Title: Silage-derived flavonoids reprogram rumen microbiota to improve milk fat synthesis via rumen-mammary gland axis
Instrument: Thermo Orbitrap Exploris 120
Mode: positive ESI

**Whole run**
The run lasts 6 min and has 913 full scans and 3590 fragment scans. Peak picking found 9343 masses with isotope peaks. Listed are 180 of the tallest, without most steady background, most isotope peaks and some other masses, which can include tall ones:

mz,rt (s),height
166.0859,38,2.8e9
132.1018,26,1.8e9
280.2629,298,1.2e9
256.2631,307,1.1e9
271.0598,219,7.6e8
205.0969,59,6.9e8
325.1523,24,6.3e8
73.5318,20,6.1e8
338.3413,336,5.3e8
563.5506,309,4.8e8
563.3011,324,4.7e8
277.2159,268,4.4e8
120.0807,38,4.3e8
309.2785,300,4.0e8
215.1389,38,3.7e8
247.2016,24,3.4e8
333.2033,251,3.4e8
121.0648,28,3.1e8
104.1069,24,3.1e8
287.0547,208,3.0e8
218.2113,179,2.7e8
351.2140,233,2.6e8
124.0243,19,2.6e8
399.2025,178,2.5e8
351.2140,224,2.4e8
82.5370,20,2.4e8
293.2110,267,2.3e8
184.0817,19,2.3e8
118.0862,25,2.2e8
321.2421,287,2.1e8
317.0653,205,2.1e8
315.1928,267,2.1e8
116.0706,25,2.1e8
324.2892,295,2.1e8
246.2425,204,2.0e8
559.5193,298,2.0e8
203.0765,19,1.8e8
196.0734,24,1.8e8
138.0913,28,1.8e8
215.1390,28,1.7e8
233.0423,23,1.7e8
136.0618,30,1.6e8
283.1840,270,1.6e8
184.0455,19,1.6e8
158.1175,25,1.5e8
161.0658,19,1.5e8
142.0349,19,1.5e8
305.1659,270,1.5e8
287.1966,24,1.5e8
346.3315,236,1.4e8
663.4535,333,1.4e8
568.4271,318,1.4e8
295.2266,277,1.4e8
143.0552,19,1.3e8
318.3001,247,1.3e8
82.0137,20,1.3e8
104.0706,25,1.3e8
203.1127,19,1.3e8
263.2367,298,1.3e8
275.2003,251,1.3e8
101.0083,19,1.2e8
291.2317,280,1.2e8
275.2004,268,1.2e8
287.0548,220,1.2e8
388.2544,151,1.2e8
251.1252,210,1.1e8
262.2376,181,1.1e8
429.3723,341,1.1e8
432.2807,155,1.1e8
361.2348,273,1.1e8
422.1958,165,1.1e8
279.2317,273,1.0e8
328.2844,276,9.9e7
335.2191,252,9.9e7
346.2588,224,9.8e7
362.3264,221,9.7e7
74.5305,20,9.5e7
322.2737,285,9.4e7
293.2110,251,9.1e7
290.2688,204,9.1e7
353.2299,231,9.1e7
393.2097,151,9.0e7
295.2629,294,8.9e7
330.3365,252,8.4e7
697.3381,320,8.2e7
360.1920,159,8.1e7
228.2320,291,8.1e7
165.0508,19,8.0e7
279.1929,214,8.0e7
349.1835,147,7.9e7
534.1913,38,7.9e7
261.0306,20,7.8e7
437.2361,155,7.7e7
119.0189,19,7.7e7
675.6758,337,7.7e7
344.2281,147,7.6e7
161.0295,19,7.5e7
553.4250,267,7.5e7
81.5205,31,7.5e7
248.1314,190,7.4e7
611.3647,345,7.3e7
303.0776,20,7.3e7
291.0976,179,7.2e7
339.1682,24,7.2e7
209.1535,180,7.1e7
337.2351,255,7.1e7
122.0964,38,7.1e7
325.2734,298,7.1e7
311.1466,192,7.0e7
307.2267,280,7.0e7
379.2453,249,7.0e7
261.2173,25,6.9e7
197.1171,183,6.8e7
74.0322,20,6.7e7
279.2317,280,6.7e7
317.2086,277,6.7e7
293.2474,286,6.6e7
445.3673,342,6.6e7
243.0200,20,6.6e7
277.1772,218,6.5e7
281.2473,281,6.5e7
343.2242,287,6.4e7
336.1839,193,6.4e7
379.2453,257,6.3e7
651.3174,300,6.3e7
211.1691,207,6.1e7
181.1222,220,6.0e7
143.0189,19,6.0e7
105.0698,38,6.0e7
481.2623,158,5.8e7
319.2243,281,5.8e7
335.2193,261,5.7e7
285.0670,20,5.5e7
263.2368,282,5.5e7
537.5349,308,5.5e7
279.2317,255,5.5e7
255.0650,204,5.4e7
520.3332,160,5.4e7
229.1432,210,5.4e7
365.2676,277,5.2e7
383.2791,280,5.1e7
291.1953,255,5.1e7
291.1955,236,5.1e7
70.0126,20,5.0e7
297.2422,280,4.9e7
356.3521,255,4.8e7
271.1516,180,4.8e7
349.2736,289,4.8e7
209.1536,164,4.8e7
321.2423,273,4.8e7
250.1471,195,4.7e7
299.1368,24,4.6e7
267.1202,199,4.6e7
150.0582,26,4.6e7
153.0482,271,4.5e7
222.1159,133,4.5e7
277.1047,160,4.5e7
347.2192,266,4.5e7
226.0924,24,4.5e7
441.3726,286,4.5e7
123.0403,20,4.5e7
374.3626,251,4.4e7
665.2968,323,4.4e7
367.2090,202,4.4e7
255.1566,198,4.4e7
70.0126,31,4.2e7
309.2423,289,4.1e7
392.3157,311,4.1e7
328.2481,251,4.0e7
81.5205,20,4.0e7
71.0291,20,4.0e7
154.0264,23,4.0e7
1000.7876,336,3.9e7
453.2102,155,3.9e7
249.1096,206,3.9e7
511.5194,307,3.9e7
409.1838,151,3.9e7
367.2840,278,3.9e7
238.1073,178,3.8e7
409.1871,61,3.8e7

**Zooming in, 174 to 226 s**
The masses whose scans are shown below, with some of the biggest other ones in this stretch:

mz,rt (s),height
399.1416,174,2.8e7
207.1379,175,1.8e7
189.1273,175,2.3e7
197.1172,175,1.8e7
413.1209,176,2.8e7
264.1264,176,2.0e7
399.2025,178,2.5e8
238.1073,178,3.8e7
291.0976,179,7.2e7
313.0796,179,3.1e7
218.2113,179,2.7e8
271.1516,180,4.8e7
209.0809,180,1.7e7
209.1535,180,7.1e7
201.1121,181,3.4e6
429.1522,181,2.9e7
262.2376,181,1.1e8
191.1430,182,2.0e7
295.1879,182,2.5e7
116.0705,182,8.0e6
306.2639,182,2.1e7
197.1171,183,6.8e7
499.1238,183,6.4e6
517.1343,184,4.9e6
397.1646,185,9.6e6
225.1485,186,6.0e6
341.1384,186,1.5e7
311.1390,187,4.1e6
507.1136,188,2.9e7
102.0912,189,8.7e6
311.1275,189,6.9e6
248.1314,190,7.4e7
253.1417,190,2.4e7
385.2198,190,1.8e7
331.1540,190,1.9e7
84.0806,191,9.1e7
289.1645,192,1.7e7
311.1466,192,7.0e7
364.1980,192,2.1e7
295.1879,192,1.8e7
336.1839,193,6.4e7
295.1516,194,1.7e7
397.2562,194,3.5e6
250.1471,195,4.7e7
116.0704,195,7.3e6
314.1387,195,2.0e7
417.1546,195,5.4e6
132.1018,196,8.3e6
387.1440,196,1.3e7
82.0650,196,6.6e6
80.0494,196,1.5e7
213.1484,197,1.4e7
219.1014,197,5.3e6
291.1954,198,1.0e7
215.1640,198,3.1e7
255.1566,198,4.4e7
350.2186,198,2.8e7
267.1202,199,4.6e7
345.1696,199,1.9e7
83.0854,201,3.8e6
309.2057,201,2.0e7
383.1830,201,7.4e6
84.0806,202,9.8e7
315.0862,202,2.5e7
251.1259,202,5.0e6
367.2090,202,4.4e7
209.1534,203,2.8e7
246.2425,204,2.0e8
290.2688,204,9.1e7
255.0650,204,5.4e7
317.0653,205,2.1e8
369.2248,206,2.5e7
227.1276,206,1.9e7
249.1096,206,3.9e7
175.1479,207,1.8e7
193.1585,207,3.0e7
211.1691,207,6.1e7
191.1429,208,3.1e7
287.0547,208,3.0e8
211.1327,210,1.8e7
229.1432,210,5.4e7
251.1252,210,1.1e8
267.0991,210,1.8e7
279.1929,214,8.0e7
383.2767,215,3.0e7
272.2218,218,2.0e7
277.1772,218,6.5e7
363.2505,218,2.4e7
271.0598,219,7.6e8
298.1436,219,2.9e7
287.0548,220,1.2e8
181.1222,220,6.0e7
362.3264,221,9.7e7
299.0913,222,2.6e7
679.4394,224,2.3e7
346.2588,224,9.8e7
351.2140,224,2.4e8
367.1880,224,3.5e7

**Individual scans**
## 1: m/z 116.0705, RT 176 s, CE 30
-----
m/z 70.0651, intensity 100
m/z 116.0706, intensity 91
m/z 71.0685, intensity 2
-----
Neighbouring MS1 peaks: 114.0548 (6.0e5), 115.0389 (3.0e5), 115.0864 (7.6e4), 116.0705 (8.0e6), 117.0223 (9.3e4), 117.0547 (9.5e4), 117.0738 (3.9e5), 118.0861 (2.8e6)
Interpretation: Tentatively Proline, O=C(O)C1CCCN1 (C5H9NO2, [M+H]+). Likely class: Carboxylic acids and derivatives.
Structure candidates for C5H9NO2 [M+H]+, most likely first:
  Proline, O=C(O)C1CCCN1, p=54%
  none of these, p=46%
Assigned peaks:
  116.0706: precursor
  70.0651: C4H8N+

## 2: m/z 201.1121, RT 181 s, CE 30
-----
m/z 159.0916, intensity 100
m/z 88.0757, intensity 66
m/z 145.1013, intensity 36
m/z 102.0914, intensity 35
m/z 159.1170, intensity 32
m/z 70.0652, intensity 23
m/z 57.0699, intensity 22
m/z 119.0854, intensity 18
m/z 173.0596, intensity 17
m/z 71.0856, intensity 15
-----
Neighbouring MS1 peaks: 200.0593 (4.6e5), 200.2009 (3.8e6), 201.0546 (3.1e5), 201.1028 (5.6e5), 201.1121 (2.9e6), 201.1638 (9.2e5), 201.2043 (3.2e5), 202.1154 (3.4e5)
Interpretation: Small ions: 159.0916 C10H11N2+, 71.0856 C5H11+, 70.0652 C4H8N+, 57.0699 C4H9+.

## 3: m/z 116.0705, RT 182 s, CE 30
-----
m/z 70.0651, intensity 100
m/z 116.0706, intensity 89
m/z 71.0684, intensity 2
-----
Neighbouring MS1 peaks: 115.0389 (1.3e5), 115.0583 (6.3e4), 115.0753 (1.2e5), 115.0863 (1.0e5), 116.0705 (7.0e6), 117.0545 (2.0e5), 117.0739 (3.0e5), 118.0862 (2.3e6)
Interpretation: The ion is C5H10NO2+. Likely class: Carboxylic acids and derivatives. May be an in-source fragment.
Assigned peaks:
  116.0706: precursor
  70.0651: C4H8N+

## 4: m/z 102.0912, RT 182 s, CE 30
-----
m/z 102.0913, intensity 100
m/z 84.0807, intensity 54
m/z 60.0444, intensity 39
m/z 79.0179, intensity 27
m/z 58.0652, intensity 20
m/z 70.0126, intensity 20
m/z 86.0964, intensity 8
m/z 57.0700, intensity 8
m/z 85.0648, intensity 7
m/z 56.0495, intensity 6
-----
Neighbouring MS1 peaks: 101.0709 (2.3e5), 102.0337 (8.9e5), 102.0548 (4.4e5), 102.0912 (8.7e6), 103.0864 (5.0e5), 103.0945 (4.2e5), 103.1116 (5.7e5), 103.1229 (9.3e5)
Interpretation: The ion is C5H12NO+. May be an in-source fragment.
Assigned peaks:
  102.0913: precursor
  85.0648: C5H9O+
  84.0807: C5H10N+
  60.0444: C2H6NO+
  58.0652: C3H8N+
  57.0700: C4H9+
  56.0495: C3H6N+

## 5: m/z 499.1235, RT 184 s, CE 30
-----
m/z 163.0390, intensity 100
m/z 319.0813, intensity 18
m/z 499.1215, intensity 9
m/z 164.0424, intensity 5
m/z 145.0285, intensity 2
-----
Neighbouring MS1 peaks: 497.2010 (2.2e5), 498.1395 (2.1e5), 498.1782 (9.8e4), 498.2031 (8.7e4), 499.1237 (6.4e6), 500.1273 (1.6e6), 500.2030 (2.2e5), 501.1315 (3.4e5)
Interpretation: Tentatively Isochlorogenic acid A, O=C(C=Cc1ccc(O)c(O)c1)OC1CC(O)(C(=O)O)CC(OC(=O)C=Cc2ccc(O)c(O)c2)C1O (C25H24O12, [M+H-H2O]+). Likely class: Organooxygen compounds.
Structure candidates, most likely first:
  Isochlorogenic acid A, O=C(C=Cc1ccc(O)c(O)c1)OC1CC(O)(C(=O)O)CC(OC(=O)C=Cc2ccc(O)c(O)c2)C1O as [M+H-H2O]+, p=64%
  3,4-di-O-caffeoylquinic acid, O=C(C=Cc1ccc(O)c(O)c1)OC1CC(O)(C(=O)O)CC(O)C1OC(=O)C=Cc1ccc(O)c(O)c1 as [M+H-H2O]+, p=6%
  Cynarin, O=C(C=Cc1ccc(O)c(O)c1)OC1CC(OC(=O)C=Cc2ccc(O)c(O)c2)(C(=O)O)CC(O)C1O as [M+H-H2O]+, p=6%
  3,4-Dicaffeoyl-1,5-quinolactone, O=C(C=Cc1ccc(O)c(O)c1)OC1CC2(O)CC(OC2=O)C1OC(=O)C=Cc1ccc(O)c(O)c1 as [M+H]+, p=5%
  none of these, p=19%
Assigned peaks:
  499.1215: precursor
  319.0813: C16H15O7+
  163.0390: C9H7O3+

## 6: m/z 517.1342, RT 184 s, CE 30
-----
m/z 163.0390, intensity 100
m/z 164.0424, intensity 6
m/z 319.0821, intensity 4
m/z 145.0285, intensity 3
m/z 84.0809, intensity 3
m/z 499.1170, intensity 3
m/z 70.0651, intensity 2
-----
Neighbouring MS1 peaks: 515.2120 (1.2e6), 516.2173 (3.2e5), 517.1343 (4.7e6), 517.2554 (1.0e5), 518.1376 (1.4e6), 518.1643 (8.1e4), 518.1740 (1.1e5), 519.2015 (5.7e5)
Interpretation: Appears at about the same time as scan 5, and the two masses fit one molecule, C25H24O12, as [M+H-H2O]+ there and [M+H]+ here. [M+H]+ of C25H24O12: Isochlorogenic acid A, O=C(C=Cc1ccc(O)c(O)c1)OC1CC(O)(C(=O)O)CC(OC(=O)C=Cc2ccc(O)c(O)c2)C1O, or an isomer much like it. Likely class: Organooxygen compounds.
Structure candidates for C25H24O12 [M+H]+, most likely first:
  Isochlorogenic acid A, O=C(C=Cc1ccc(O)c(O)c1)OC1CC(O)(C(=O)O)CC(OC(=O)C=Cc2ccc(O)c(O)c2)C1O, p=41%
  3,4-di-O-caffeoylquinic acid, O=C(C=Cc1ccc(O)c(O)c1)OC1CC(O)(C(=O)O)CC(O)C1OC(=O)C=Cc1ccc(O)c(O)c1, p=17%
  Cynarin, O=C(C=Cc1ccc(O)c(O)c1)OC1CC(OC(=O)C=Cc2ccc(O)c(O)c2)(C(=O)O)CC(O)C1O, p=13%
  1,4-Dicaffeoylquinic acid, O=C(C=Cc1ccc(O)c(O)c1)OC1C(O)CC(OC(=O)C=Cc2ccc(O)c(O)c2)(C(=O)O)CC1O, p=6%
  none of these, p=23%
Assigned peaks:
  163.0390: C9H7O3+

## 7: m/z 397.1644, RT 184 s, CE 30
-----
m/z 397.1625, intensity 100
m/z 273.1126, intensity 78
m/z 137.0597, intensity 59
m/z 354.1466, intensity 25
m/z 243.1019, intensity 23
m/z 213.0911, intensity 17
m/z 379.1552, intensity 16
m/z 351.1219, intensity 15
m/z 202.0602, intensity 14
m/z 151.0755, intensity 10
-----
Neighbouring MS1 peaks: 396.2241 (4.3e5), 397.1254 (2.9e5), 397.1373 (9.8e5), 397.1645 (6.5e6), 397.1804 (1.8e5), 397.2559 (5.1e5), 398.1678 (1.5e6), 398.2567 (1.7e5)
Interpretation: The ion is C23H25O6+.
Assigned peaks:
  397.1625: precursor
  379.1552: C23H23O5+
  354.1466: C21H22O5+•
  351.1219: C21H19O5+
  273.1126: C16H17O4+
  243.1019: C15H15O3+
  213.0911: C14H13O2+
  151.0755: C9H11O2+
  137.0597: C8H9O2+

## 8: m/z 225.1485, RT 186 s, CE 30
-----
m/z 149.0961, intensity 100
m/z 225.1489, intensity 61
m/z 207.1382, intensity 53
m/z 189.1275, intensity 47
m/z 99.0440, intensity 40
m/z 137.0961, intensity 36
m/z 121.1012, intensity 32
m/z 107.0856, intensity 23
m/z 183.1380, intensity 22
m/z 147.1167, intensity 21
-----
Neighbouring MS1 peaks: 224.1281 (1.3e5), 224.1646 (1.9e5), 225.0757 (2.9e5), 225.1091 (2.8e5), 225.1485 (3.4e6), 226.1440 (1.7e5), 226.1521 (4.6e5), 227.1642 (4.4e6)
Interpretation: The ion is C13H21O3+.
Assigned peaks:
  225.1489: precursor
  207.1382: C13H19O2+
  189.1275: C13H17O+
  183.1380: C11H19O2+
  149.0961: C10H13O+
  147.1167: C11H15+
  137.0961: C9H13O+
  121.1012: C9H13+
  107.0856: C8H11+
  99.0440: C5H7O2+

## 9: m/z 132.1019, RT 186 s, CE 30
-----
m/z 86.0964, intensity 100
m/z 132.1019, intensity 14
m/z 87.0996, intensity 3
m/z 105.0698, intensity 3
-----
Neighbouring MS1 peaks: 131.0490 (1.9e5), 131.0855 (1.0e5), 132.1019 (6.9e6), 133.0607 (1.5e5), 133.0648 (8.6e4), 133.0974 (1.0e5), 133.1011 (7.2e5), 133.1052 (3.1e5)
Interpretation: Ion C6H14NO2+, likely [M+H]+ of C6H13NO2; structure open. Likely class: Carboxylic acids and derivatives.
Structure candidates for C6H13NO2 [M+H]+, most likely first:
  2-(propylamino)propanoic acid, CCCNC(C)C(=O)O, p=7%
  Leucine, CC(C)CC(N)C(=O)O, p=7%
  none of these, p=86%
Assigned peaks:
  132.1019: precursor
  86.0964: C5H12N+

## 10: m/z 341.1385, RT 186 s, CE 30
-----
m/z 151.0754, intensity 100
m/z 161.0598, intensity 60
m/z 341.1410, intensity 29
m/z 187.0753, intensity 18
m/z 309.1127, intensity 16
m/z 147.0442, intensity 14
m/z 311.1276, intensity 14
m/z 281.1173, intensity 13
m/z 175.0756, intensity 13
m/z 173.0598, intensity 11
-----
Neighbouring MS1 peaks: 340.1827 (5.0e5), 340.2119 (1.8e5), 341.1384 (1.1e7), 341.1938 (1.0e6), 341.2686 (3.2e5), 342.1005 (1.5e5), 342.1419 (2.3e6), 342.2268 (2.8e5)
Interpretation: The ion is C20H21O5+.
Assigned peaks:
  341.1410: precursor
  311.1276: C19H19O4+
  309.1127: C19H17O4+
  281.1173: C18H17O3+
  187.0753: C12H11O2+
  175.0756: C11H11O2+
  173.0598: C11H9O2+
  161.0598: C10H9O2+
  151.0754: C9H11O2+
  147.0442: C9H7O2+

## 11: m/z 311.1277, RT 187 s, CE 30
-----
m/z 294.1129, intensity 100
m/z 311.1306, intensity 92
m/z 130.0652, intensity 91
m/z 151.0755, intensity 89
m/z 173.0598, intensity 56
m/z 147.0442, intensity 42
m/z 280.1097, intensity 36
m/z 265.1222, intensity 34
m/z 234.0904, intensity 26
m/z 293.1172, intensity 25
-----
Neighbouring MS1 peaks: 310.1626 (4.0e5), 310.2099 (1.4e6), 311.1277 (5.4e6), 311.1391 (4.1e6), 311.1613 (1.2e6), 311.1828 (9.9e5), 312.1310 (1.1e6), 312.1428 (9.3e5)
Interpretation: Neutral losses: CH2O2 to 265.1222. Small ions: 151.0755 C9H11O2+, 130.0652 C9H8N+. The spectrum may be mixed.

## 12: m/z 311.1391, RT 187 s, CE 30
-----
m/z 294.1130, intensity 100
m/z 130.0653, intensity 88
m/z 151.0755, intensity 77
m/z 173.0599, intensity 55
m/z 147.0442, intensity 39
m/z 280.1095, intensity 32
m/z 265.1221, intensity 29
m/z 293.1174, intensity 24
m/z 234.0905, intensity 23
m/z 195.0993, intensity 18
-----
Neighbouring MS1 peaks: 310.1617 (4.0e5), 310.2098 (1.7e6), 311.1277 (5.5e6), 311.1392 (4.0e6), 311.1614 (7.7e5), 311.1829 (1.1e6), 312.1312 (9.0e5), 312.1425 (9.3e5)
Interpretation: Neutral losses: NH3 to 294.1130. Small ions: 151.0755 C9H11O2+, 130.0653 C9H8N+. The spectrum may be mixed.

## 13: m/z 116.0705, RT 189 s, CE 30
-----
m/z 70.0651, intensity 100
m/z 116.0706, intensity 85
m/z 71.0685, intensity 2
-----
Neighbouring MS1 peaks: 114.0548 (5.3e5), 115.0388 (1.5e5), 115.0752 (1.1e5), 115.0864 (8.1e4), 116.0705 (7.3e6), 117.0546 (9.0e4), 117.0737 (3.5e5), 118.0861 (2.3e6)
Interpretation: Proline, O=C(O)C1CCCN1; C5H9NO2, [M+H]+. No standard was run. Likely class: Carboxylic acids and derivatives.
Structure candidates for C5H9NO2 [M+H]+, most likely first:
  Proline, O=C(O)C1CCCN1, p=92%
  none of these, p=8%
Assigned peaks:
  116.0706: precursor
  70.0651: C4H8N+ pyrrolinium (proline/pyrrolidine immonium)

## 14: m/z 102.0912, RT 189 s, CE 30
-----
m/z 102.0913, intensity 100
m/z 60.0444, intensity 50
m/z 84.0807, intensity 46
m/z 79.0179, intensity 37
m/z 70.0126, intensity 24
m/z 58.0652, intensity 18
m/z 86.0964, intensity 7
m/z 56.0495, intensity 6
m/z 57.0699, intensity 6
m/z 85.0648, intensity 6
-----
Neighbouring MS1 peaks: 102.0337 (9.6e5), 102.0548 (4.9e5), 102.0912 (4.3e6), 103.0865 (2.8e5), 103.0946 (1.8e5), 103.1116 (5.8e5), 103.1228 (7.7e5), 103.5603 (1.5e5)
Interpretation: The ion is C5H12NO+.
Assigned peaks:
  102.0913: precursor
  85.0648: C5H9O+
  84.0807: C5H10N+
  60.0444: C2H6NO+
  58.0652: C3H8N+
  57.0699: C4H9+
  56.0495: C3H6N+

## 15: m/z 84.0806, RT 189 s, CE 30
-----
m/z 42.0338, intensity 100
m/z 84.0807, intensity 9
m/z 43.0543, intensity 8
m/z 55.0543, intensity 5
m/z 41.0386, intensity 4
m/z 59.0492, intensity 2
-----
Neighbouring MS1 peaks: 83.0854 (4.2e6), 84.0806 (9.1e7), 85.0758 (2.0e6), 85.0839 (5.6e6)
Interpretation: The ion is C5H10N+. Likely class: Organonitrogen compounds.
Assigned peaks:
  84.0807: precursor
  55.0543: C4H7+
  43.0543: C3H7+
  42.0338: C2H4N+

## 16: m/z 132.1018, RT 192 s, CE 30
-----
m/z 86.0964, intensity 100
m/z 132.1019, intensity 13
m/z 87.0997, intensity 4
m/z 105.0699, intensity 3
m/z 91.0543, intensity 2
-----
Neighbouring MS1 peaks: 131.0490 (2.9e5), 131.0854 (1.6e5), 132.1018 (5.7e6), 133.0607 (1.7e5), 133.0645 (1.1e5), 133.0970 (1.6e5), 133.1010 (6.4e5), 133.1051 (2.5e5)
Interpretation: Ion C6H14NO2+, likely [M+H]+ of C6H13NO2; structure open. Likely class: Carboxylic acids and derivatives.
Structure candidates for C6H13NO2 [M+H]+, most likely first:
  2-(propylamino)propanoic acid, CCCNC(C)C(=O)O, p=7%
  Leucine, CC(C)CC(N)C(=O)O, p=7%
  none of these, p=86%
Assigned peaks:
  132.1019: precursor
  86.0964: C5H12N+

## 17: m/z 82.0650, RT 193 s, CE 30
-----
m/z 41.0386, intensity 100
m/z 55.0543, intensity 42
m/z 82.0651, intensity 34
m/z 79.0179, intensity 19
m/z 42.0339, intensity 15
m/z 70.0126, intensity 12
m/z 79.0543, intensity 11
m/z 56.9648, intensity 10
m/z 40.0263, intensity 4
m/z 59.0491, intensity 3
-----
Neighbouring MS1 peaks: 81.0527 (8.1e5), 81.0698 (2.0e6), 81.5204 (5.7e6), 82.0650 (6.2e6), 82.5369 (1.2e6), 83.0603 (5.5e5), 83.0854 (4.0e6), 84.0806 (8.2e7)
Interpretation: The ion is C5H8N+.
Assigned peaks:
  82.0651: precursor
  55.0543: C4H7+
  42.0339: C2H4N+
  41.0386: C3H5+

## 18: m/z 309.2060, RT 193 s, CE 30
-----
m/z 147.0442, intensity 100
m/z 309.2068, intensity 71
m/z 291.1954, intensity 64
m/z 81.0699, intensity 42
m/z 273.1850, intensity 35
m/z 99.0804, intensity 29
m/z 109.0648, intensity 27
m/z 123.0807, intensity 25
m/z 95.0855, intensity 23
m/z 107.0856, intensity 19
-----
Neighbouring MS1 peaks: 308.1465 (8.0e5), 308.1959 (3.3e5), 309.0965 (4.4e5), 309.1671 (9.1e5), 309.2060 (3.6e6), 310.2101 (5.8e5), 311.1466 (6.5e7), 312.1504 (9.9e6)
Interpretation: The ion is C18H29O4+.
Assigned peaks:
  309.2068: precursor
  291.1954: C18H27O3+
  273.1850: C18H25O2+
  147.0442: C9H7O2+
  123.0807: C8H11O+
  109.0648: C7H9O+
  107.0856: C8H11+
  99.0804: C6H11O+
  95.0855: C7H11+
  81.0699: C6H9+

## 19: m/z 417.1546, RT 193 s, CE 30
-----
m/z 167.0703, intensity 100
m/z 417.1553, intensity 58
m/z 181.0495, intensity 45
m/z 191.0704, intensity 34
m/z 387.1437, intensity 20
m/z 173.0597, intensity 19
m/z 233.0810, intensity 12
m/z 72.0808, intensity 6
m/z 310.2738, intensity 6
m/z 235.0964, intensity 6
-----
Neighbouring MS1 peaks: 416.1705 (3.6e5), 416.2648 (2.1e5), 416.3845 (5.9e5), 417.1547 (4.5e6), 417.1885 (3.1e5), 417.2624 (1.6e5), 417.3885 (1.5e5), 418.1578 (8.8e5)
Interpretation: The ion is C22H25O8+. Likely class: Furanoid lignans.
Assigned peaks:
  417.1553: precursor
  387.1437: C21H23O7+
  235.0964: C13H15O4+
  233.0810: C13H13O4+
  191.0704: C11H11O3+
  181.0495: C9H9O4+
  173.0597: C11H9O2+
  167.0703: C9H11O3+

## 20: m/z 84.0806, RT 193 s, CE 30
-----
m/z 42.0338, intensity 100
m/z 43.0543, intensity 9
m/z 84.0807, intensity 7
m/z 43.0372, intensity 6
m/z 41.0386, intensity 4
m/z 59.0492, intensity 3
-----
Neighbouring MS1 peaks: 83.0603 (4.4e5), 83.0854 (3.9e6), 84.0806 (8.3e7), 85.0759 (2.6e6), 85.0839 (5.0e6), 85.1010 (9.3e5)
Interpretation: The ion is C5H10N+. Likely class: Organonitrogen compounds.
Assigned peaks:
  84.0807: precursor
  43.0543: C3H7+
  42.0338: C2H4N+

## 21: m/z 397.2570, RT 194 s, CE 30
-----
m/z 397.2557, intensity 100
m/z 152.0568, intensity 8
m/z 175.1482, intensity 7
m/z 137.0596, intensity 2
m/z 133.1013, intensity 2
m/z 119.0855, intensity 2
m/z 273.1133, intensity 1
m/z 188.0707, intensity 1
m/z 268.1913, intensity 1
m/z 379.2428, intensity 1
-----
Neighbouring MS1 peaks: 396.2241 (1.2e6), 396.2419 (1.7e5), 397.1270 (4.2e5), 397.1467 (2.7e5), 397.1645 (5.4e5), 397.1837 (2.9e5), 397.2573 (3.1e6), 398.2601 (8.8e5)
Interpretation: Small ions: 133.1013 C10H13+, 119.0855 C9H11+.

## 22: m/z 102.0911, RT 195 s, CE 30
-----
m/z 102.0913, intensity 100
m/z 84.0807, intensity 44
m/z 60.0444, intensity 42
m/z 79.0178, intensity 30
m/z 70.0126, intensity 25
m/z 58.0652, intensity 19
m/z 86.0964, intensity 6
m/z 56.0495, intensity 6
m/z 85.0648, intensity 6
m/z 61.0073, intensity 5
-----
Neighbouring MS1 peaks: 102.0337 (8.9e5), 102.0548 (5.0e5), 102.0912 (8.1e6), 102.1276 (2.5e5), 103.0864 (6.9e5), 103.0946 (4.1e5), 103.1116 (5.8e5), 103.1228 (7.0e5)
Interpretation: The ion is C5H12NO+.
Assigned peaks:
  102.0913: precursor
  85.0648: C5H9O+
  84.0807: C5H10N+
  60.0444: C2H6NO+
  58.0652: C3H8N+
  56.0495: C3H6N+

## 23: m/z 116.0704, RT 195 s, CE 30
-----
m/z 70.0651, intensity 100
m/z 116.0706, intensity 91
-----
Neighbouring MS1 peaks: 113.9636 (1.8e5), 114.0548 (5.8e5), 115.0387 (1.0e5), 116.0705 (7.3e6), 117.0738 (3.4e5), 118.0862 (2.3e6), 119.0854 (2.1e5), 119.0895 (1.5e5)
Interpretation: Proline, O=C(O)C1CCCN1; C5H9NO2, [M+H]+. No standard was run. Likely class: Carboxylic acids and derivatives.
Structure candidates for C5H9NO2 [M+H]+, most likely first:
  Proline, O=C(O)C1CCCN1, p=92%
  none of these, p=8%
Assigned peaks:
  116.0706: precursor
  70.0651: C4H8N+ pyrrolinium (proline/pyrrolidine immonium)

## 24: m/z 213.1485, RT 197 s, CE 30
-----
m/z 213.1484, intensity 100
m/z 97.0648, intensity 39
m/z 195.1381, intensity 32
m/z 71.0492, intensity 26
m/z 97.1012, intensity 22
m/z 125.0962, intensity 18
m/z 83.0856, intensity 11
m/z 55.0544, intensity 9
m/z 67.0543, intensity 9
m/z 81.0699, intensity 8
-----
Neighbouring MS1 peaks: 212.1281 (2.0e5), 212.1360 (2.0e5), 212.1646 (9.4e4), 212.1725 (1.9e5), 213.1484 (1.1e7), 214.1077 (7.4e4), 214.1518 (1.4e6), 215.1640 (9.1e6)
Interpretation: Level 3: related to the [M+H-2H2O]+ ion of 12-Hydroxy lauric acid, O=C(O)CCCCCCCCCCCO, with +O2 (+31.9898 Da). That gives C12H21O3+. Treat the relationship as a lead only.
Assigned peaks:
  213.1484: precursor
  195.1381: C12H19O2+
  125.0962: C8H13O+
  97.1012: C7H13+
  97.0648: C6H9O+
  83.0856: C6H11+
  81.0699: C6H9+
  71.0492: C4H7O+
  67.0543: C5H7+
  55.0544: C4H7+

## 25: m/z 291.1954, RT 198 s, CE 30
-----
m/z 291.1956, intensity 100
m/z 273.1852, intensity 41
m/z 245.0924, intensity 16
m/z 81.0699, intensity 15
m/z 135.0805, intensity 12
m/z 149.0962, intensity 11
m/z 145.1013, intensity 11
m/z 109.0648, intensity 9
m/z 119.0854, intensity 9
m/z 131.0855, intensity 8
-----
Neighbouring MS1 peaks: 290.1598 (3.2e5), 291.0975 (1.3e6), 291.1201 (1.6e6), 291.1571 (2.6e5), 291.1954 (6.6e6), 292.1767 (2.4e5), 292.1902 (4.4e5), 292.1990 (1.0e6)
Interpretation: The ion is C18H27O3+.
Assigned peaks:
  291.1956: precursor
  273.1852: C18H25O2+
  149.0962: C10H13O+
  145.1013: C11H13+
  135.0805: C9H11O+
  131.0855: C10H11+
  119.0854: C9H11+
  109.0648: C7H9O+
  81.0699: C6H9+

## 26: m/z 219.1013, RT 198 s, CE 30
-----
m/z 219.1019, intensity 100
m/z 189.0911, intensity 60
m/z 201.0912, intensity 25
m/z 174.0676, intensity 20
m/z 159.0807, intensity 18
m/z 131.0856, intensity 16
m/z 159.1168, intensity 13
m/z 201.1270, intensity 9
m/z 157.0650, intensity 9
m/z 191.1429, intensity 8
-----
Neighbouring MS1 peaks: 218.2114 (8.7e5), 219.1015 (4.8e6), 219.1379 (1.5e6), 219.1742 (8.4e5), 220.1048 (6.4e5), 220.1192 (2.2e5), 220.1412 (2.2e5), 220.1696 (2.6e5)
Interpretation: The ion is C13H15O3+.
Assigned peaks:
  219.1019: precursor
  201.0912: C13H13O2+
  189.0911: C12H13O2+
  174.0676: C11H10O2+•
  159.0807: C11H11O+
  157.0650: C11H9O+
  131.0856: C10H11+

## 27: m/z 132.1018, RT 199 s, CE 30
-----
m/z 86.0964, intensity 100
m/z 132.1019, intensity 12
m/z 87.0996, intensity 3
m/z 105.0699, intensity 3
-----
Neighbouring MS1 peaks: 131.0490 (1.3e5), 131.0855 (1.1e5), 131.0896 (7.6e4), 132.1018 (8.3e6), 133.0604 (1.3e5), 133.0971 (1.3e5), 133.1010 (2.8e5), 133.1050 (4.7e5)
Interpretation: The ion is C6H14NO2+. Likely class: Carboxylic acids and derivatives.
Assigned peaks:
  132.1019: precursor
  86.0964: C5H12N+

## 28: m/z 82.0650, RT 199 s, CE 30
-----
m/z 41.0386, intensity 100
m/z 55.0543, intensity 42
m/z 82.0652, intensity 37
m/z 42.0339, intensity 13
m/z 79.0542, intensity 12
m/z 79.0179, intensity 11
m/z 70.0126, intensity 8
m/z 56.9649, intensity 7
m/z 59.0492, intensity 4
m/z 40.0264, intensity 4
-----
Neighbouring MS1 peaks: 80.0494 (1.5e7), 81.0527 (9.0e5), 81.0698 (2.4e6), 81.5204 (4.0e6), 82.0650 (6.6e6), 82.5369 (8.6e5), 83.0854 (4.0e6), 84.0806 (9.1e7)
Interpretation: The ion is C5H8N+.
Assigned peaks:
  82.0652: precursor
  55.0543: C4H7+
  42.0339: C2H4N+
  41.0386: C3H5+

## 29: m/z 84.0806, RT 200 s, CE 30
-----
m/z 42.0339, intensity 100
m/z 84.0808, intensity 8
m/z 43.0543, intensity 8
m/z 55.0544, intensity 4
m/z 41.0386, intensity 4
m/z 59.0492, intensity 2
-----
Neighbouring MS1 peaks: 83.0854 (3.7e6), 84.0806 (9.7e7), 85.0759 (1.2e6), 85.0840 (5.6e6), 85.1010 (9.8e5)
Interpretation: The ion is C5H10N+. Likely class: Organonitrogen compounds.
Assigned peaks:
  84.0808: precursor
  43.0543: C3H7+
  42.0339: C2H4N+

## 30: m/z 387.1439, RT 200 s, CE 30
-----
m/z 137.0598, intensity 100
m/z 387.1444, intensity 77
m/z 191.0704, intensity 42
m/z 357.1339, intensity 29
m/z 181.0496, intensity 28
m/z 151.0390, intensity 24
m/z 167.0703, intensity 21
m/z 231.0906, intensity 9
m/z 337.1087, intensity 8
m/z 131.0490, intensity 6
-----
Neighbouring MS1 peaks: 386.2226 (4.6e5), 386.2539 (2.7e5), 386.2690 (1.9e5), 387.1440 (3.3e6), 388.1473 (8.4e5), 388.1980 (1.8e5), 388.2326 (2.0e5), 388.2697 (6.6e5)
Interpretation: The ion is C21H23O7+.
Assigned peaks:
  387.1444: precursor
  357.1339: C20H21O6+
  191.0704: C11H11O3+
  181.0496: C9H9O4+
  167.0703: C9H11O3+
  151.0390: C8H7O3+
  137.0598: C8H9O2+
  131.0490: C9H7O+

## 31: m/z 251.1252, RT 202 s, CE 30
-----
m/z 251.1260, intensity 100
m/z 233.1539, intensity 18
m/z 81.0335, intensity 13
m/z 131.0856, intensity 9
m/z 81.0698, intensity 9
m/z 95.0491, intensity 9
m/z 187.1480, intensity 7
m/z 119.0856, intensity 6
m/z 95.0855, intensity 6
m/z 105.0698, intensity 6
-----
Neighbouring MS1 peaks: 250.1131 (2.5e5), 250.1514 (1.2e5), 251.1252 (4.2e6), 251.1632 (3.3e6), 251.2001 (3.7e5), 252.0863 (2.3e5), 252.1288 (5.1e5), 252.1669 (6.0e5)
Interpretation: Small ions: 95.0855 C7H11+, 95.0491 C6H7O+, 81.0698 C6H9+, 81.0335 C5H5O+.

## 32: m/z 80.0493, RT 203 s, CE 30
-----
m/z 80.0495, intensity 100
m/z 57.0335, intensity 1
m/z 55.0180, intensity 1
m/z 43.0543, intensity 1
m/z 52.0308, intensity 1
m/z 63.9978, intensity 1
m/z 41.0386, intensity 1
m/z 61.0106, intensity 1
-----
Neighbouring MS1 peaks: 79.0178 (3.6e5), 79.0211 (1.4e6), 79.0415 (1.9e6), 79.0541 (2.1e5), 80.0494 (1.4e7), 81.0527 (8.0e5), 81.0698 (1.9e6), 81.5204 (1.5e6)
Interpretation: Best ion formula, uncertain: C5H6N+.

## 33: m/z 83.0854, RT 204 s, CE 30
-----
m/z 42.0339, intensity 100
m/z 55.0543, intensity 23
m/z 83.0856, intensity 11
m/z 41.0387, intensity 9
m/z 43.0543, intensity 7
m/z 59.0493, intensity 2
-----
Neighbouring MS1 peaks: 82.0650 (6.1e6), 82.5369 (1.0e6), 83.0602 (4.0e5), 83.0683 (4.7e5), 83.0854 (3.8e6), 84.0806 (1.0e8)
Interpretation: The ion is C6H11+. Some main peaks are unassigned, so the spectrum may be mixed.

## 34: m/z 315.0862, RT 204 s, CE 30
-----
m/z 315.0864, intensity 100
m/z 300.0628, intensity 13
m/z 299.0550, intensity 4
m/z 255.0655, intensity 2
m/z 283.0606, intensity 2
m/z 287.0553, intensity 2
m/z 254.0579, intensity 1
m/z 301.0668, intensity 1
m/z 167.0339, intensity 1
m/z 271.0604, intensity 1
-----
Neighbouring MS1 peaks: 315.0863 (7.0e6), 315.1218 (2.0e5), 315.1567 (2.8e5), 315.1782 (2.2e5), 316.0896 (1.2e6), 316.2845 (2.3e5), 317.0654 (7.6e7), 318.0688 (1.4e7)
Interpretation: Ion C17H15O6+, likely [M+H]+ of C17H14O6; structure open. Likely class: Isoflavonoids.
Structure candidates for C17H14O6 [M+H]+, most likely first:
  7,3'-Di-O-methylorobol, COc1cc(O)c2c(=O)c(-c3ccc(O)c(OC)c3)coc2c1, p=21%
  Odoratin, COc1ccc(-c2coc3cc(O)c(OC)cc3c2=O)cc1O, p=8%
  none of these, p=71%
Assigned peaks:
  315.0864: precursor
  300.0628: C16H12O6+•
  299.0550: C16H11O6+
  287.0553: C15H11O6+
  283.0606: C16H11O5+
  255.0655: C15H11O4+
  254.0579: C15H10O4+•
  167.0339: C8H7O4+

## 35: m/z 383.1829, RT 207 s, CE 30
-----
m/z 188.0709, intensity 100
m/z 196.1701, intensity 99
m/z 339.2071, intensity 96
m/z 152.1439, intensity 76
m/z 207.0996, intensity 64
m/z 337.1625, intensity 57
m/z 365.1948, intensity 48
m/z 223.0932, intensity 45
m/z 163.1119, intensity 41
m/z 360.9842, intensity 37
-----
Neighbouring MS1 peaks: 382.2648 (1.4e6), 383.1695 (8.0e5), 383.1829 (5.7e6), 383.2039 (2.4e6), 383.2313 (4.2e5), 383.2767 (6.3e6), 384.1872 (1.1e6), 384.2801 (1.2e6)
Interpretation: The ion is C18H32KO6+. Another ion of the same compound would help confirm this. The spectrum may be mixed.

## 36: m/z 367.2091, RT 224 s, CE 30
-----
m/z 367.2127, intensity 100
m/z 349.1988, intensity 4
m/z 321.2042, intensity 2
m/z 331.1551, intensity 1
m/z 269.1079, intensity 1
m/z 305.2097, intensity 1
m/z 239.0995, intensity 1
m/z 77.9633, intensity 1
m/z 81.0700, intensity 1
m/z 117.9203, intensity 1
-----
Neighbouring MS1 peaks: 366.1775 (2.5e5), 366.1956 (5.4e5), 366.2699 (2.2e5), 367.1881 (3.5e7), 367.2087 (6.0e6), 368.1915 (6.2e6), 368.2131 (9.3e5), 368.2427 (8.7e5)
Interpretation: Neutral losses: H2O to 349.1988, CH2O2 to 321.2042. Small ions: 81.0700 C6H9+. The spectrum may be mixed.

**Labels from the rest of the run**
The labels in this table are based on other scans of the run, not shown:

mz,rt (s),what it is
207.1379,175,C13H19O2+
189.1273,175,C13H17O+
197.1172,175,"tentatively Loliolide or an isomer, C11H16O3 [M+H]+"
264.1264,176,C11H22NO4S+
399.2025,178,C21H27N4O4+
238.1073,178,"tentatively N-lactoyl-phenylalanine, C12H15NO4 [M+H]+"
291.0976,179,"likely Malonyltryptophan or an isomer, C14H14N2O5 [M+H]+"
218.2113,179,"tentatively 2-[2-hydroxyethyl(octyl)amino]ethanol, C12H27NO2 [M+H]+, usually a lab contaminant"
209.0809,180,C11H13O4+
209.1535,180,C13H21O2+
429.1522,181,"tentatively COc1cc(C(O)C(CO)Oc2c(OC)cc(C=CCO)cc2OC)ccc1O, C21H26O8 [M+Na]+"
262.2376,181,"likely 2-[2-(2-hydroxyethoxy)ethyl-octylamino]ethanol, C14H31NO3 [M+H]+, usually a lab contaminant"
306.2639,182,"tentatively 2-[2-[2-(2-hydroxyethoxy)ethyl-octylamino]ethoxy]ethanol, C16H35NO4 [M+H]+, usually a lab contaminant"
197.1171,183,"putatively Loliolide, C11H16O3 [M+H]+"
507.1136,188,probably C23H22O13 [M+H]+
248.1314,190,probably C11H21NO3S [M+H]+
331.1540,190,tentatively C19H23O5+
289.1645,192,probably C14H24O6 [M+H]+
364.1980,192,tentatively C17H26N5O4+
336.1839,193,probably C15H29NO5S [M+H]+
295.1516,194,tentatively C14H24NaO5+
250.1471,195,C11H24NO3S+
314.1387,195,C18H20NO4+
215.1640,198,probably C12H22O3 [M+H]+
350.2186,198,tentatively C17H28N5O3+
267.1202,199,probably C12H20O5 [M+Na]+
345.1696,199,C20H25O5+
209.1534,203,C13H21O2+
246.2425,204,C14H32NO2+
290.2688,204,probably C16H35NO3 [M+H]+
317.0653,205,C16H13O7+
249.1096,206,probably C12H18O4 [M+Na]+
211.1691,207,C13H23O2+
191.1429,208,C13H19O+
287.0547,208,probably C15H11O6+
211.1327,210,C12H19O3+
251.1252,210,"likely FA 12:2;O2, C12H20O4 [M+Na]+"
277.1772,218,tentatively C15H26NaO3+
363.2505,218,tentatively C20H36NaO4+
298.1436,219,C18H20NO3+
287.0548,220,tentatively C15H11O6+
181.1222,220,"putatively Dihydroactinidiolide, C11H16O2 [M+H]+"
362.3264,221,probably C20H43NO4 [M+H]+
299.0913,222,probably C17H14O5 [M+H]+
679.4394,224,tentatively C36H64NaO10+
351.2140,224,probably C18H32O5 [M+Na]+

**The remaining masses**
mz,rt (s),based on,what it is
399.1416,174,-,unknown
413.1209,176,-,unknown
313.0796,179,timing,probably [M+Na]+ of the molecule that gives 291.0976 (likely Malonyltryptophan or an isomer)
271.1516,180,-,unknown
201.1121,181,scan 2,unknown
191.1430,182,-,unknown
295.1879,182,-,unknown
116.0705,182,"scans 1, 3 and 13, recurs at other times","Proline, C5H9NO2 [M+H]+ (perhaps background, or a peak's tail)"
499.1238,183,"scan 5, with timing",probably [M+H-H2O]+ of the molecule that gives 517.1343 (Isochlorogenic acid A or an isomer)
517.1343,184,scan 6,"Isochlorogenic acid A or an isomer, C25H24O12 [M+H]+"
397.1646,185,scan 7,C23H25O6+
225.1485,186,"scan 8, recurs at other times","C13H21O3+ (perhaps background, or a peak's tail)"
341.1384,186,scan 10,C20H21O5+
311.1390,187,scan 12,unknown
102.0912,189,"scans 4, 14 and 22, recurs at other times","C5H12NO+ (perhaps background, or a peak's tail)"
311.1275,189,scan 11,unknown
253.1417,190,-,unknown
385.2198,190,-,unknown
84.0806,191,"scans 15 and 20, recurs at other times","C5H10N+ (perhaps background, or a peak's tail)"
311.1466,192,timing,probably [M+Na]+ of the molecule that gives 289.1645 (C14H24O6)
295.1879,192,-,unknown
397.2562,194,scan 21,unknown
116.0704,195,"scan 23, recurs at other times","Proline, C5H9NO2 [M+H]+ (perhaps background, or a peak's tail)"
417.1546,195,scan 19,C22H25O8+
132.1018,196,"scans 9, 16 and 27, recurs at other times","probably C6H13NO2 [M+H]+ (perhaps background, or a peak's tail)"
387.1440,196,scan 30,C21H23O7+
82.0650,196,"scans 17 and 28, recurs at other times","C5H8N+ (perhaps background, or a peak's tail)"
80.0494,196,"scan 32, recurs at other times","tentatively C5H6N+ (perhaps background, or a peak's tail)"
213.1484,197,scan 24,C12H21O3+
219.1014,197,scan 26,C13H15O3+
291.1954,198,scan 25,C18H27O3+
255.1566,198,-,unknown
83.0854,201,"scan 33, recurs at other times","probably C6H11+ (the spectrum may be mixed) (perhaps background, or a peak's tail)"
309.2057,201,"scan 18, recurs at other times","C18H29O4+ (perhaps background, or a peak's tail)"
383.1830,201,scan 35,probably C18H32KO6+ (the spectrum may be mixed)
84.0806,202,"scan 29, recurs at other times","C5H10N+ (perhaps background, or a peak's tail)"
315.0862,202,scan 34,probably C17H14O6 [M+H]+
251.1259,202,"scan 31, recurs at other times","unknown (perhaps background, or a peak's tail)"
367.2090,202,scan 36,unknown
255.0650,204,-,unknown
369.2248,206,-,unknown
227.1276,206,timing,probably [M+H]+ of the molecule that gives 249.1096 (C12H18O4)
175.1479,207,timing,probably [M+H-2H2O]+ of the molecule that gives 211.1691 (C13H22O2)
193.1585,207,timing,probably [M+H-H2O]+ of the molecule that gives 211.1691 (C13H22O2)
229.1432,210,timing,probably [M+H]+ of the molecule that gives 251.1252 (likely FA 12:2;O2)
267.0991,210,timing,probably [M+K]+ of the molecule that gives 251.1252 (likely FA 12:2;O2)
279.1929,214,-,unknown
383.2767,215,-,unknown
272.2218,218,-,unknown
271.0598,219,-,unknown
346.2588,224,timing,probably [M+NH4]+ of the molecule that gives 351.2140 (C18H32O5)
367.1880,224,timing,probably [M+K]+ of the molecule that gives 351.2140 (C18H32O5)

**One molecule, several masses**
- At 179 s, 2 masses probably come from one molecule, likely Malonyltryptophan or an isomer (C14H14N2O5): 291.0976 [M+H]+ and 313.0796 [M+Na]+.
- At 184 s, 2 masses probably come from one molecule, Isochlorogenic acid A or an isomer (C25H24O12): 517.1343 [M+H]+ and 499.1238 [M+H-H2O]+.
- At 192 s, 2 masses probably come from one molecule, C14H24O6: 289.1645 [M+H]+ and 311.1466 [M+Na]+.
- At 206 s, 2 masses probably come from one molecule, C12H18O4: 249.1096 [M+Na]+ and 227.1276 [M+H]+.
- At 207 s, 3 masses probably come from one molecule, C13H22O2: 211.1691 [M+H]+, 193.1585 [M+H-H2O]+ and 175.1479 [M+H-2H2O]+.
- At 210 s, 3 masses probably come from one molecule, likely FA 12:2;O2 (C12H20O4): 251.1252 [M+Na]+, 229.1432 [M+H]+ and 267.0991 [M+K]+.
- At 224 s, 3 masses probably come from one molecule, C18H32O5: 351.2140 [M+Na]+, 346.2588 [M+NH4]+ and 367.1880 [M+K]+.